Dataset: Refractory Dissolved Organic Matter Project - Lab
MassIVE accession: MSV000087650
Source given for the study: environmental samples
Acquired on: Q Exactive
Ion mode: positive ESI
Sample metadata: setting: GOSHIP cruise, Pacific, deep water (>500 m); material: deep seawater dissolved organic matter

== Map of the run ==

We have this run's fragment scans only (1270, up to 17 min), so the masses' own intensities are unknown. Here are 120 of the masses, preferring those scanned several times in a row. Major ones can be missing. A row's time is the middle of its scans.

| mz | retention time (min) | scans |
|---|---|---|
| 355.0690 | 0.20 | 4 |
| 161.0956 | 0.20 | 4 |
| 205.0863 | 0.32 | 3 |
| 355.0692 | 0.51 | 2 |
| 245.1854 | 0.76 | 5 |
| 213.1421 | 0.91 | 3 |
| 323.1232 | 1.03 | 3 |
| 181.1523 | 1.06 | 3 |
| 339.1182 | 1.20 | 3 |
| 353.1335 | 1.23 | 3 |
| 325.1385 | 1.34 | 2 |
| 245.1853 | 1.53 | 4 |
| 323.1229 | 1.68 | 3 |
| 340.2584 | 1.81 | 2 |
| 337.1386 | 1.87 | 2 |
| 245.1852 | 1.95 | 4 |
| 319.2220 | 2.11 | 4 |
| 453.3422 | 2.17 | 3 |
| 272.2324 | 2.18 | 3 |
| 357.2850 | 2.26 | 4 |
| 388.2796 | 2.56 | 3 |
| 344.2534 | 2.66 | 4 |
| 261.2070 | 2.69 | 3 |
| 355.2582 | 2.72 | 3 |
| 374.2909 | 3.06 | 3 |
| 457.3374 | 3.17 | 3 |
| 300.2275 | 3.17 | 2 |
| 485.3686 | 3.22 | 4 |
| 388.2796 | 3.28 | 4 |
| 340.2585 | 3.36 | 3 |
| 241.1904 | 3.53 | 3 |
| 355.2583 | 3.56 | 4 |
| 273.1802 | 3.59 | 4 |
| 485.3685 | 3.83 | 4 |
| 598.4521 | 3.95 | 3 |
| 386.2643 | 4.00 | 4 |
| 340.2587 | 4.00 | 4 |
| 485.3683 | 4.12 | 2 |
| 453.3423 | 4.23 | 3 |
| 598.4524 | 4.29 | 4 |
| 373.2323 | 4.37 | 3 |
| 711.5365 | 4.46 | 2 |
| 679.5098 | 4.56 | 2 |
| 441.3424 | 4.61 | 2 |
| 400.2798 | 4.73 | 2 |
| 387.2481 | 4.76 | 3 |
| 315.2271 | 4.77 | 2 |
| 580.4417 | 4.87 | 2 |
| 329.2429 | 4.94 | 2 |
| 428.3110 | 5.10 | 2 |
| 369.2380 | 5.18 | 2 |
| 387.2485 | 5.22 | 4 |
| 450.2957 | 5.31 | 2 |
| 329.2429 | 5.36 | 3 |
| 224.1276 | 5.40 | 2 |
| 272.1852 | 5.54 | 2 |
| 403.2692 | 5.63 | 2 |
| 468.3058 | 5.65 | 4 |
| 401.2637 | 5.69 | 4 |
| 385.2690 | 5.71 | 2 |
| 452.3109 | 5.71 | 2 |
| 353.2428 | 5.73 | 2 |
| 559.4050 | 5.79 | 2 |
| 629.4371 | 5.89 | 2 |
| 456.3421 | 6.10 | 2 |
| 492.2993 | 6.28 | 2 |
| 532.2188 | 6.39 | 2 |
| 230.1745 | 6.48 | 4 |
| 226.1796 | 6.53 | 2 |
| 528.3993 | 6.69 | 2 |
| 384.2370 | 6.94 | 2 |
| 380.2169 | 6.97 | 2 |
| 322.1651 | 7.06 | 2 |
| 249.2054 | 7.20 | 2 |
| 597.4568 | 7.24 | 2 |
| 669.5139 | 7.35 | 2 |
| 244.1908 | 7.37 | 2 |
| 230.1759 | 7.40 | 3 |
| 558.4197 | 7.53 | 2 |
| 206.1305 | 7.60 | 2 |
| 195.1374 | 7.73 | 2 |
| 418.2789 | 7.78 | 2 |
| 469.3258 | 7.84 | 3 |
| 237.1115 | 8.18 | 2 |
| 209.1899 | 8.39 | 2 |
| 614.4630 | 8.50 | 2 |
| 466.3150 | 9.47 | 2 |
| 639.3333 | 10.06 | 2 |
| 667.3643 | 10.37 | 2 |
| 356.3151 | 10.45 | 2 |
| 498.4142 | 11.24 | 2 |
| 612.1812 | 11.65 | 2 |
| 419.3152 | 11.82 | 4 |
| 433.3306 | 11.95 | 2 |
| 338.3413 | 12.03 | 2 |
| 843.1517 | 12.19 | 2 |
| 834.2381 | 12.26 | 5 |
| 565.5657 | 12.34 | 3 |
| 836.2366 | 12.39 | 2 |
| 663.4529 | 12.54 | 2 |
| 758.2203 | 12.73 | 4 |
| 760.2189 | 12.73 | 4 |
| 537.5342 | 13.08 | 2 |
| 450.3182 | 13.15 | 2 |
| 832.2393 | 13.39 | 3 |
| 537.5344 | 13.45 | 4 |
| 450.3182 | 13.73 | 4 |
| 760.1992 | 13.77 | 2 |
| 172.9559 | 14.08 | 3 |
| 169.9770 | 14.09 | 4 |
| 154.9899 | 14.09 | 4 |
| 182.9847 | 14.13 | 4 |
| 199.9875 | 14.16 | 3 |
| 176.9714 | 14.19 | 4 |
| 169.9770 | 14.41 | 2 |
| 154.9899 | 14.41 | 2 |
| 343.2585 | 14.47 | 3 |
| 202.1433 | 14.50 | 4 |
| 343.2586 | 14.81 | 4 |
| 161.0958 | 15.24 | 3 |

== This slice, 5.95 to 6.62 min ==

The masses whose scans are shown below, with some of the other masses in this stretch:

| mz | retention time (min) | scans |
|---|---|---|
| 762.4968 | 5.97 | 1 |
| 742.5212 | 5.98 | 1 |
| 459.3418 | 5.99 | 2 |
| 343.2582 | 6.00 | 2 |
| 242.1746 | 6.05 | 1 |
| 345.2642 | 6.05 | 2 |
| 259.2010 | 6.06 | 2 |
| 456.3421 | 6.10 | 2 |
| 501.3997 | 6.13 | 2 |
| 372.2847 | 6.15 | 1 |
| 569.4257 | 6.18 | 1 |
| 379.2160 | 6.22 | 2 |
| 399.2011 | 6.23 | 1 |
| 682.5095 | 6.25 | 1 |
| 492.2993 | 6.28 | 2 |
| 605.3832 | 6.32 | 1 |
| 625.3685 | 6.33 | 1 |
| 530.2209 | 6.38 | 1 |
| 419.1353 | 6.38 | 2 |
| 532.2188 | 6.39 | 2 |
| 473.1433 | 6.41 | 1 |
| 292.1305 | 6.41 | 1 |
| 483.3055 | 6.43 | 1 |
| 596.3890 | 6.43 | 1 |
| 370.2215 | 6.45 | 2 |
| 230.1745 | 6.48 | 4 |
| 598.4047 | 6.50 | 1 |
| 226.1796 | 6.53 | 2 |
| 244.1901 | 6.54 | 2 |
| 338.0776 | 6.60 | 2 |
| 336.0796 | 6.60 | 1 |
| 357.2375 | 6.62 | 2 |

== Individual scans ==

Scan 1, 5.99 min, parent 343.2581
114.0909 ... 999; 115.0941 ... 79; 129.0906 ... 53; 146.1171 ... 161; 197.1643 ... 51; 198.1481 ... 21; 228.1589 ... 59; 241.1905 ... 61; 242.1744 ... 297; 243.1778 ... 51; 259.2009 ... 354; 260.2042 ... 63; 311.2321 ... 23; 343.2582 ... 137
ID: Likely formula C18H34N2O4 ([M+H]+, ion C18H35N2O4+). Likely class: Fatty Acyls.
Assigned peaks: 114.0909 = C6H12NO+ | 129.0906 = C7H13O2+ | 146.1171 = C7H16NO2+ | 197.1643 = C11H21N2O+ | 228.1589 = C12H22NO3+ | 241.1905 = C13H25N2O2+ | 242.1744 = C13H24NO3+ | 259.2009 = C13H27N2O3+ (C5H8O lost) | 343.2582 = C18H35N2O4+ precursor

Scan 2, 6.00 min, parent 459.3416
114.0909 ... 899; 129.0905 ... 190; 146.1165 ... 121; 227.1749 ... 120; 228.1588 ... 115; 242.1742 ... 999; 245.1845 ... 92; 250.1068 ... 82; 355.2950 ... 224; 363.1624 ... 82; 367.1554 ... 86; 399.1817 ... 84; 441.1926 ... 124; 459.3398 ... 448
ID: Tentative composition C24H47N2O6+.
Assigned peaks: 114.0909 = C6H12NO+ | 129.0905 = C7H13O2+ | 146.1165 = C7H16NO2+ | 227.1749 = C12H23N2O2+ | 228.1588 = C12H22NO3+ | 242.1742 = C13H24NO3+ | 245.1845 = C12H25N2O3+ | 250.1068 = C13H16NO4+ | 355.2950 = C20H39N2O3+ | 459.3398 = C24H47N2O6+ precursor

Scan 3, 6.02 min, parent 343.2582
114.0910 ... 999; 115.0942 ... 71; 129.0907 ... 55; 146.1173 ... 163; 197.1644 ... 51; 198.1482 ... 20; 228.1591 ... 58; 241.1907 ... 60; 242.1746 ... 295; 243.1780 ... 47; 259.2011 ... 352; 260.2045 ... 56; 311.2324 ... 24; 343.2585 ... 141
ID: Likely formula C18H34N2O4 ([M+H]+, ion C18H35N2O4+).
Assigned peaks: 114.0910 = C6H12NO+ | 129.0907 = C7H13O2+ | 146.1173 = C7H16NO2+ | 197.1644 = C11H21N2O+ | 228.1591 = C12H22NO3+ | 241.1907 = C13H25N2O2+ | 242.1746 = C13H24NO3+ | 259.2011 = C13H27N2O3+ (C5H8O lost) | 343.2585 = C18H35N2O4+ precursor

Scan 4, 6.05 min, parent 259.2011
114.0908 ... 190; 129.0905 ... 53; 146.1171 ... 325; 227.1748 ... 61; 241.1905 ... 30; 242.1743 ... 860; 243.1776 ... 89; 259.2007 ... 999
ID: The ion is C13H27N2O3+. Likely class: Fatty Acyls.
Assigned peaks: 114.0908 = C6H12NO+ | 129.0905 = C7H13O2+ | 146.1171 = C7H16NO2+ | 227.1748 = C12H23N2O2+ (CH4O lost) | 242.1743 = C13H24NO3+ (NH3 lost) | 259.2007 = C13H27N2O3+ precursor

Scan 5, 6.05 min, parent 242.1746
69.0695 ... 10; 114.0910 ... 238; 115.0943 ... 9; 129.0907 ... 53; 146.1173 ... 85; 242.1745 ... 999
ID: Likely formula C13H23NO3 ([M+H]+, ion C13H24NO3+).
Assigned peaks: 69.0695 = C5H9+ | 114.0910 = C6H12NO+ | 129.0907 = C7H13O2+ | 146.1173 = C7H16NO2+ (C6H8O lost) | 242.1745 = C13H24NO3+ precursor

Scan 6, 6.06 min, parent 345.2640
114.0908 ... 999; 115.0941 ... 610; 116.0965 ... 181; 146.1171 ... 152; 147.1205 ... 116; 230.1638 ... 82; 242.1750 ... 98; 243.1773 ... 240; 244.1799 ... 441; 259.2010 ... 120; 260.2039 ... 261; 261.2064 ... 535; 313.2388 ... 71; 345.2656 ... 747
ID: Fragments with one fitting formula: 114.0908 C6H12NO+.

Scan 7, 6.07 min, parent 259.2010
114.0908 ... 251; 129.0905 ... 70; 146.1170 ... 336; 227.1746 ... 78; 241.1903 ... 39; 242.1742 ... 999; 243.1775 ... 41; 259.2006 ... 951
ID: The ion is C13H27N2O3+.
Assigned peaks: 114.0908 = C6H12NO+ | 129.0905 = C7H13O2+ | 146.1170 = C7H16NO2+ | 227.1746 = C12H23N2O2+ (CH4O lost) | 242.1742 = C13H24NO3+ (NH3 lost) | 259.2006 = C13H27N2O3+ precursor

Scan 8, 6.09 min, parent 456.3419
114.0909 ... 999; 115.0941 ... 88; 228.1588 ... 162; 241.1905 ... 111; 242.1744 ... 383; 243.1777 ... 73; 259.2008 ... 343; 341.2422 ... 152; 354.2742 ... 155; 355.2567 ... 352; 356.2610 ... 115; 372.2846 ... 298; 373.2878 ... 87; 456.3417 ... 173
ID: Likely formula C24H45N3O5 ([M+H]+, ion C24H46N3O5+).
Assigned peaks: 114.0909 = C6H12NO+ | 228.1588 = C12H22NO3+ | 241.1905 = C13H25N2O2+ | 242.1744 = C13H24NO3+ | 259.2008 = C13H27N2O3+ | 341.2422 = C18H33N2O4+ | 354.2742 = C19H36N3O3+ | 355.2567 = C19H35N2O4+ | 372.2846 = C19H38N3O4+ (C5H8O lost) | 456.3417 = C24H46N3O5+ precursor

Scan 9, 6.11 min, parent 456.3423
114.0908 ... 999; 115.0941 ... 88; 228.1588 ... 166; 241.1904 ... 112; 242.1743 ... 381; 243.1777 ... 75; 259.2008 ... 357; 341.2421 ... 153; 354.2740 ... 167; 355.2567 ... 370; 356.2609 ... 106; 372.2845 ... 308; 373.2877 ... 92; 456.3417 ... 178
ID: Likely formula C24H45N3O5 ([M+H]+, ion C24H46N3O5+). Likely class: Fatty Acyls.
Assigned peaks: 114.0908 = C6H12NO+ | 228.1588 = C12H22NO3+ | 241.1904 = C13H25N2O2+ | 242.1743 = C13H24NO3+ | 259.2008 = C13H27N2O3+ | 341.2421 = C18H33N2O4+ | 354.2740 = C19H36N3O3+ | 355.2567 = C19H35N2O4+ | 372.2845 = C19H38N3O4+ (C5H8O lost) | 456.3417 = C24H46N3O5+ precursor

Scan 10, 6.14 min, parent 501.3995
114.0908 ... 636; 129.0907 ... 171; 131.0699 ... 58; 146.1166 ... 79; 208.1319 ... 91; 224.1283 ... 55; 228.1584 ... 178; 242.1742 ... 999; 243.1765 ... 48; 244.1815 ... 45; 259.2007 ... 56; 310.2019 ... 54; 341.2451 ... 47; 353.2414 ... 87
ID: Fragments with one fitting formula: 131.0699 C6H11O3+, 129.0907 C7H13O2+, 114.0908 C6H12NO+. Candidate ion formulas, none certain: C26H53N4O5+, score 0.09.

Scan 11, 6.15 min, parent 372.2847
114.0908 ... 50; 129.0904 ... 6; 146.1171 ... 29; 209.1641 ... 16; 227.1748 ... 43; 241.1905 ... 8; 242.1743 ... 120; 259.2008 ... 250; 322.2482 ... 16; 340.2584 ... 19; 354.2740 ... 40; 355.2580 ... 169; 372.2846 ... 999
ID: The ion is C19H38N3O4+.
Assigned peaks: 114.0908 = C6H12NO+ | 146.1171 = C7H16NO2+ | 209.1641 = C12H21N2O+ | 227.1748 = C12H23N2O2+ | 242.1743 = C13H24NO3+ | 259.2008 = C13H27N2O3+ | 322.2482 = C18H32N3O2+ | 340.2584 = C18H34N3O3+ (CH4O lost) | 354.2740 = C19H36N3O3+ (H2O lost) | 355.2580 = C19H35N2O4+ (NH3 lost) | 372.2846 = C19H38N3O4+ precursor

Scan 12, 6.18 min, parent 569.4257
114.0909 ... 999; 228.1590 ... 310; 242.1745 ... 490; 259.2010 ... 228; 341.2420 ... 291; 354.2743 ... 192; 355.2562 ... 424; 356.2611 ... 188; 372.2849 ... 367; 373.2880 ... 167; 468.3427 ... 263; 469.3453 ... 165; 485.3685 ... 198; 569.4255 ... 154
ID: Likely formula C30H56N4O6 ([M+H]+, ion C30H57N4O6+). Likely class: Fatty Acyls.
Assigned peaks: 114.0909 = C6H12NO+ | 228.1590 = C12H22NO3+ | 242.1745 = C13H24NO3+ | 259.2010 = C13H27N2O3+ | 341.2420 = C18H33N2O4+ | 354.2743 = C19H36N3O3+ | 355.2562 = C19H35N2O4+ | 372.2849 = C19H38N3O4+ | 485.3685 = C25H49N4O5+ (C5H8O lost) | 569.4255 = C30H57N4O6+ precursor
Structure candidates for C30H56N4O6 [M+H]+, most likely first: 0.14 CCCCC(=O)NCCCCCC(=O)NCCCCCC(=O)NCCCCCC(=O)NCCCCCC(=O)OC (in silico) | 0.86 not listed

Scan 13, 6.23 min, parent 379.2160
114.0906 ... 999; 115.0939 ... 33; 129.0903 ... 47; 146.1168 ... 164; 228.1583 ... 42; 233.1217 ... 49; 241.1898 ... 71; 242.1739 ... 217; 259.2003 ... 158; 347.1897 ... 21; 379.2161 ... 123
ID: Fragments with one fitting formula: 146.1168 C7H16NO2+, 114.0906 C6H12NO+.

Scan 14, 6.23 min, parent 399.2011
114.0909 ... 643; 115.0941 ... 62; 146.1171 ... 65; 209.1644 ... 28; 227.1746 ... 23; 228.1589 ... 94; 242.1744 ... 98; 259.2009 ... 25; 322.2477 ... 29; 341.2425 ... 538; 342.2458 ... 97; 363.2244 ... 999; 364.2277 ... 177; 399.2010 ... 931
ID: Tentative composition C18H33ClN2NaO4+.
Assigned peaks: 114.0909 = C6H12NO+ | 146.1171 = C7H16NO2+ | 228.1589 = C12H22NO3+ | 242.1744 = C13H24NO3+ | 341.2425 = C18H33N2O4+ (ClNa lost) | 363.2244 = C18H32N2NaO4+ (HCl lost) | 399.2010 = C18H33ClN2NaO4+ precursor

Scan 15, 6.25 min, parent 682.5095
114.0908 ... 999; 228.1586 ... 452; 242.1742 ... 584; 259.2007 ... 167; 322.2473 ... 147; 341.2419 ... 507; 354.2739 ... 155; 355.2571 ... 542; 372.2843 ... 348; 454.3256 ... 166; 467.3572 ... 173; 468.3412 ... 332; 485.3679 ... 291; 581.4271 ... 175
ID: Likely formula C36H67N5O7 ([M+H]+, ion C36H68N5O7+). Likely class: Fatty Acyls.
Assigned peaks: 114.0908 = C6H12NO+ | 228.1586 = C12H22NO3+ | 242.1742 = C13H24NO3+ | 259.2007 = C13H27N2O3+ | 322.2473 = C18H32N3O2+ | 341.2419 = C18H33N2O4+ | 354.2739 = C19H36N3O3+ | 355.2571 = C19H35N2O4+ | 372.2843 = C19H38N3O4+ | 454.3256 = C24H44N3O5+ | 467.3572 = C25H47N4O4+ | 468.3412 = C25H46N3O5+ | 485.3679 = C25H49N4O5+

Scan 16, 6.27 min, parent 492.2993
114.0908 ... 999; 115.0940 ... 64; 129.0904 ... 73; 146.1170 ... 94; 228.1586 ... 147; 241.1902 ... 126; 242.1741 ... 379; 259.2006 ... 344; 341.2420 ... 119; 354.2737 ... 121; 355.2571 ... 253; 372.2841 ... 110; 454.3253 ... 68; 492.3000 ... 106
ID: Fragments with one fitting formula: 146.1170 C7H16NO2+, 129.0904 C7H13O2+, 114.0908 C6H12NO+.

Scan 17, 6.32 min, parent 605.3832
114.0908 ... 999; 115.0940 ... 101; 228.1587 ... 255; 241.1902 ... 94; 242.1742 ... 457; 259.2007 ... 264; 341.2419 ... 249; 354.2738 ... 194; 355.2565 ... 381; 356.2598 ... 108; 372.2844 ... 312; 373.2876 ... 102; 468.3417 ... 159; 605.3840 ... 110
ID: Fragments with one fitting formula: 114.0908 C6H12NO+.

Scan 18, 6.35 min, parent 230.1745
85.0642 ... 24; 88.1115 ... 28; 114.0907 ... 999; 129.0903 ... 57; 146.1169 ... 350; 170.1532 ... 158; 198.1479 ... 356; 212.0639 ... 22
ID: Likely formula C12H23NO3 ([M+H]+, ion C12H24NO3+).
Assigned peaks: 114.0907 = C6H12NO+ | 129.0903 = C7H13O2+ | 146.1169 = C7H16NO2+ (C5H8O lost) | 170.1532 = C10H20NO+ (C2H4O2 lost) | 198.1479 = C11H20NO2+ (CH4O lost)
Structure candidates for C12H23NO3 [M+H]+, most likely first: 0.11 6-(hexanoylamino)hexanoic acid, CCCCCC(=O)NCCCCCC(=O)O | 0.07 methyl 6-(pentanoylamino)hexanoate, CCCCC(=O)NCCCCCC(=O)OC | 0.82 not listed

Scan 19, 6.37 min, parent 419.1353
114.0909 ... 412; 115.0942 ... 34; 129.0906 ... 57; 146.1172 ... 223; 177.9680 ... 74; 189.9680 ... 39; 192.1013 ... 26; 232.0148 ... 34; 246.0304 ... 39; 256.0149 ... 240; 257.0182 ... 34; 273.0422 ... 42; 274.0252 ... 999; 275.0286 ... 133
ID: Fragments with one fitting formula: 146.1172 C7H16NO2+, 129.0906 C7H13O2+, 114.0909 C6H12NO+.

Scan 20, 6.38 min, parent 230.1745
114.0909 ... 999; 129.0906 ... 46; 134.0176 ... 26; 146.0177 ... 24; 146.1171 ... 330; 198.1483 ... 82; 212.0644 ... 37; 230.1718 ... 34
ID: Likely formula C12H23NO3 ([M+H]+, ion C12H24NO3+). Likely class: Fatty Acyls.
Assigned peaks: 114.0909 = C6H12NO+ | 129.0906 = C7H13O2+ | 146.1171 = C7H16NO2+ (C5H8O lost) | 198.1483 = C11H20NO2+ (CH4O lost) | 230.1718 = C12H24NO3+ precursor
Structure candidates for C12H23NO3 [M+H]+, most likely first: 0.26 methyl 6-(pentanoylamino)hexanoate, CCCCC(=O)NCCCCCC(=O)OC | 0.10 6-(hexanoylamino)hexanoic acid, CCCCCC(=O)NCCCCCC(=O)O | 0.09 methyl 6-(3-methylbutanoylamino)hexanoate, COC(=O)CCCCCNC(=O)CC(C)C | 0.55 not listed

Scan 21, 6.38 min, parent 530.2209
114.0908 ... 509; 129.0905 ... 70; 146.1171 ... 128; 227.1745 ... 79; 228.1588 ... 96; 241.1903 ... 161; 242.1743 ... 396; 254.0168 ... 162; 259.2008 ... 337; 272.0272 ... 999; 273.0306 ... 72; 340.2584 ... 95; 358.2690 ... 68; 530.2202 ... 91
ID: Fragments with one fitting formula: 146.1171 C7H16NO2+, 129.0905 C7H13O2+, 114.0908 C6H12NO+.

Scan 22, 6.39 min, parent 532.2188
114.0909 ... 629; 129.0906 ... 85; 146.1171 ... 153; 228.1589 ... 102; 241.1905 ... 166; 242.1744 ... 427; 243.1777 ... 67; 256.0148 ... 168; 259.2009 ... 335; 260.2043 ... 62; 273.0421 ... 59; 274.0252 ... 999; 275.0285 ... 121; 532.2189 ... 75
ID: Fragments with one fitting formula: 146.1171 C7H16NO2+, 129.0906 C7H13O2+, 114.0909 C6H12NO+.

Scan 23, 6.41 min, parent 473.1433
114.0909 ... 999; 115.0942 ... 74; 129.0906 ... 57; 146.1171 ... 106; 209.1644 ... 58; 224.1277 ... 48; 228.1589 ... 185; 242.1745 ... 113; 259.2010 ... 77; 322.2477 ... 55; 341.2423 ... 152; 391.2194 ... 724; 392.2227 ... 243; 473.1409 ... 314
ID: Fragments with one fitting formula: 146.1171 C7H16NO2+, 129.0906 C7H13O2+, 114.0909 C6H12NO+.

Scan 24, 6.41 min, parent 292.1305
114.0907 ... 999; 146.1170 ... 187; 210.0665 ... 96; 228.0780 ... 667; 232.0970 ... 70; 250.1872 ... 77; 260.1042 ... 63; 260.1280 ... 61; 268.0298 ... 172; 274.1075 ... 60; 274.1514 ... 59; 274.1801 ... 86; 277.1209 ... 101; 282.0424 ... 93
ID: Fragments with one fitting formula: 146.1170 C7H16NO2+, 114.0907 C6H12NO+. Candidate ion formulas, none certain: C12H23NO5P+, score 0.43.

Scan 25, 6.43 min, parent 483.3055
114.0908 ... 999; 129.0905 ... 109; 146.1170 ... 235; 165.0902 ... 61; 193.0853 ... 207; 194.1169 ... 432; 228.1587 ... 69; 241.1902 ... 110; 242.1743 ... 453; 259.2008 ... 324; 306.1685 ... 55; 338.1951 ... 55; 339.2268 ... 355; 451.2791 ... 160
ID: Likely formula C25H42N2O7 ([M+H]+, ion C25H43N2O7+).
Assigned peaks: 114.0908 = C6H12NO+ | 129.0905 = C7H13O2+ | 146.1170 = C7H16NO2+ | 165.0902 = C10H13O2+ | 193.0853 = C11H13O3+ | 194.1169 = C11H16NO2+ | 228.1587 = C12H22NO3+ | 241.1902 = C13H25N2O2+ | 242.1743 = C13H24NO3+ | 259.2008 = C13H27N2O3+ | 306.1685 = C17H24NO4+ | 338.1951 = C18H28NO5+ | 339.2268 = C18H31N2O4+ | 451.2791 = C24H39N2O6+ (CH4O lost)

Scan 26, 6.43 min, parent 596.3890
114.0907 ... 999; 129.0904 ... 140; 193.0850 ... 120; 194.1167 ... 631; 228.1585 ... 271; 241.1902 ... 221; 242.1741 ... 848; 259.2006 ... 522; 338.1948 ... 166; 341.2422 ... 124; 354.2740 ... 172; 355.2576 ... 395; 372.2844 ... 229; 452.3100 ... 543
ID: Tentative composition C31H54N3O8+.
Assigned peaks: 114.0907 = C6H12NO+ | 129.0904 = C7H13O2+ | 193.0850 = C11H13O3+ | 194.1167 = C11H16NO2+ | 228.1585 = C12H22NO3+ | 241.1902 = C13H25N2O2+ | 242.1741 = C13H24NO3+ | 259.2006 = C13H27N2O3+ | 338.1948 = C18H28NO5+ | 341.2422 = C18H33N2O4+ | 354.2740 = C19H36N3O3+ | 355.2576 = C19H35N2O4+ | 372.2844 = C19H38N3O4+ | 452.3100 = C24H42N3O5+

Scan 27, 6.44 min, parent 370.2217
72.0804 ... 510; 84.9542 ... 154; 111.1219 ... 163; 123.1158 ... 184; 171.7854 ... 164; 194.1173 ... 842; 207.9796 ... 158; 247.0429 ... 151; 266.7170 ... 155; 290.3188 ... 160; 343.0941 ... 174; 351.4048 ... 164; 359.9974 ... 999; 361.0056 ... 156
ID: The ion is C19H32NO6+. A better scan would help confirm this.

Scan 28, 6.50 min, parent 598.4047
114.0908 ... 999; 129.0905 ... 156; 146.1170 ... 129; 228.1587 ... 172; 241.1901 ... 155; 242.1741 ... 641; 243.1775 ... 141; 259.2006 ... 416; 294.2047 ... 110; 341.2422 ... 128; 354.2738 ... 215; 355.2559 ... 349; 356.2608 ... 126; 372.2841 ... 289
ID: Fragments with one fitting formula: 146.1170 C7H16NO2+, 129.0905 C7H13O2+, 114.0908 C6H12NO+.

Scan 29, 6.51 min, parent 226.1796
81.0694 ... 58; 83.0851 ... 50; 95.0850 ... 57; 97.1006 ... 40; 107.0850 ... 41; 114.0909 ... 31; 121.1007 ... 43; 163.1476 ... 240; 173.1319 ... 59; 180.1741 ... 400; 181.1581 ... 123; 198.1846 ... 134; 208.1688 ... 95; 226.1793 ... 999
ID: The ion is C13H24NO2+.
Assigned peaks: 81.0694 = C6H9+ | 83.0851 = C6H11+ | 95.0850 = C7H11+ | 97.1006 = C7H13+ | 107.0850 = C8H11+ | 114.0909 = C6H12NO+ | 121.1007 = C9H13+ | 163.1476 = C12H19+ (CH5NO2 lost) | 173.1319 = C13H17+ (2 H2O + NH3 lost) | 180.1741 = C12H22N+ (CH2O2 lost) | 181.1581 = C12H21O+ (CH3NO lost) | 198.1846 = C12H24NO+ (CO lost) | 208.1688 = C13H22NO+ (H2O lost) | 226.1793 = C13H24NO2+ precursor

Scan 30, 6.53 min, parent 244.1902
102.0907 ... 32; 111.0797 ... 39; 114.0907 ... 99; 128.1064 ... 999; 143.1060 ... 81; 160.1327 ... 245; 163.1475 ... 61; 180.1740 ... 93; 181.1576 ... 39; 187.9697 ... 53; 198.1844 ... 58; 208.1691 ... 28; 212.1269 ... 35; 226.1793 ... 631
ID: The ion is C13H26NO3+.
Assigned peaks: 114.0907 = C6H12NO+ | 128.1064 = C7H14NO+ | 143.1060 = C8H15O2+ | 160.1327 = C8H18NO2+ (C5H8O lost) | 163.1475 = C12H19+ | 180.1740 = C12H22N+ (CH2O2 + H2O lost) | 198.1844 = C12H24NO+ (CH2O2 lost) | 226.1793 = C13H24NO2+ (H2O lost)

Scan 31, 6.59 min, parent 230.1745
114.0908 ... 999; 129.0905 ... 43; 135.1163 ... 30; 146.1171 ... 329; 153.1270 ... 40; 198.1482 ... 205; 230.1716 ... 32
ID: Likely formula C12H23NO3 ([M+H]+, ion C12H24NO3+).
Assigned peaks: 114.0908 = C6H12NO+ | 129.0905 = C7H13O2+ | 146.1171 = C7H16NO2+ (C5H8O lost) | 198.1482 = C11H20NO2+ (CH4O lost) | 230.1716 = C12H24NO3+ precursor
Structure candidates for C12H23NO3 [M+H]+, most likely first: 0.11 6-(hexanoylamino)hexanoic acid, CCCCCC(=O)NCCCCCC(=O)O | 0.07 methyl 6-(pentanoylamino)hexanoate, CCCCC(=O)NCCCCCC(=O)OC | 0.82 not listed

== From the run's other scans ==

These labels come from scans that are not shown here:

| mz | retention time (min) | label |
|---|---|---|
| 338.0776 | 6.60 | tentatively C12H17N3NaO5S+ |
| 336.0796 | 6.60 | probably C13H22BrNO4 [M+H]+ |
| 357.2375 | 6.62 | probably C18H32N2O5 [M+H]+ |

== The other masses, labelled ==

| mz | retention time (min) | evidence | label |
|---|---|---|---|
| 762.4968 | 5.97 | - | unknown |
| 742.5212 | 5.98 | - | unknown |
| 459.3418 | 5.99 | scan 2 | tentatively C24H47N2O6+ |
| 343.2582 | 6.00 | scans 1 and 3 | probably C18H34N2O4 [M+H]+ |
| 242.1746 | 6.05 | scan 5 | probably C13H23NO3 [M+H]+ |
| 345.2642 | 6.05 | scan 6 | unknown |
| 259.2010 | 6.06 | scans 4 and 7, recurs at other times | C13H27N2O3+ (perhaps background, or a peak's tail) |
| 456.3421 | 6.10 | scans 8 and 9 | probably C24H45N3O5 [M+H]+ |
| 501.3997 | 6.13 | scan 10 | unknown |
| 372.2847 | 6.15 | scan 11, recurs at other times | C19H38N3O4+ (perhaps background, or a peak's tail) |
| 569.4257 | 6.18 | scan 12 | probably C30H56N4O6 [M+H]+ |
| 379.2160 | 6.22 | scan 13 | unknown |
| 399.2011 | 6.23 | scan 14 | tentatively C18H33ClN2NaO4+ |
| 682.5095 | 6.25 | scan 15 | probably C36H67N5O7 [M+H]+ |
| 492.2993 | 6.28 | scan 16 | unknown |
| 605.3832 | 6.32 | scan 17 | unknown |
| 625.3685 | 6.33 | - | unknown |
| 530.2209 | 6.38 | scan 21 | unknown |
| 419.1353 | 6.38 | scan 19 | unknown |
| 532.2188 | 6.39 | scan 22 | unknown |
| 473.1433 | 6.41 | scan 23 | unknown |
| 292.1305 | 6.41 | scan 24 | unknown |
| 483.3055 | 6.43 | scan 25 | probably C25H42N2O7 [M+H]+ |
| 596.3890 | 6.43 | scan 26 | tentatively C31H54N3O8+ |
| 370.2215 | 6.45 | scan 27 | probably C19H32NO6+ |
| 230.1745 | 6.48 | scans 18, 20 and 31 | probably C12H23NO3 [M+H]+ |
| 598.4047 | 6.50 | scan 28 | unknown |
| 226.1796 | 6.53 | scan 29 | C13H24NO2+ |
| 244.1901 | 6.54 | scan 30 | C13H26NO3+ |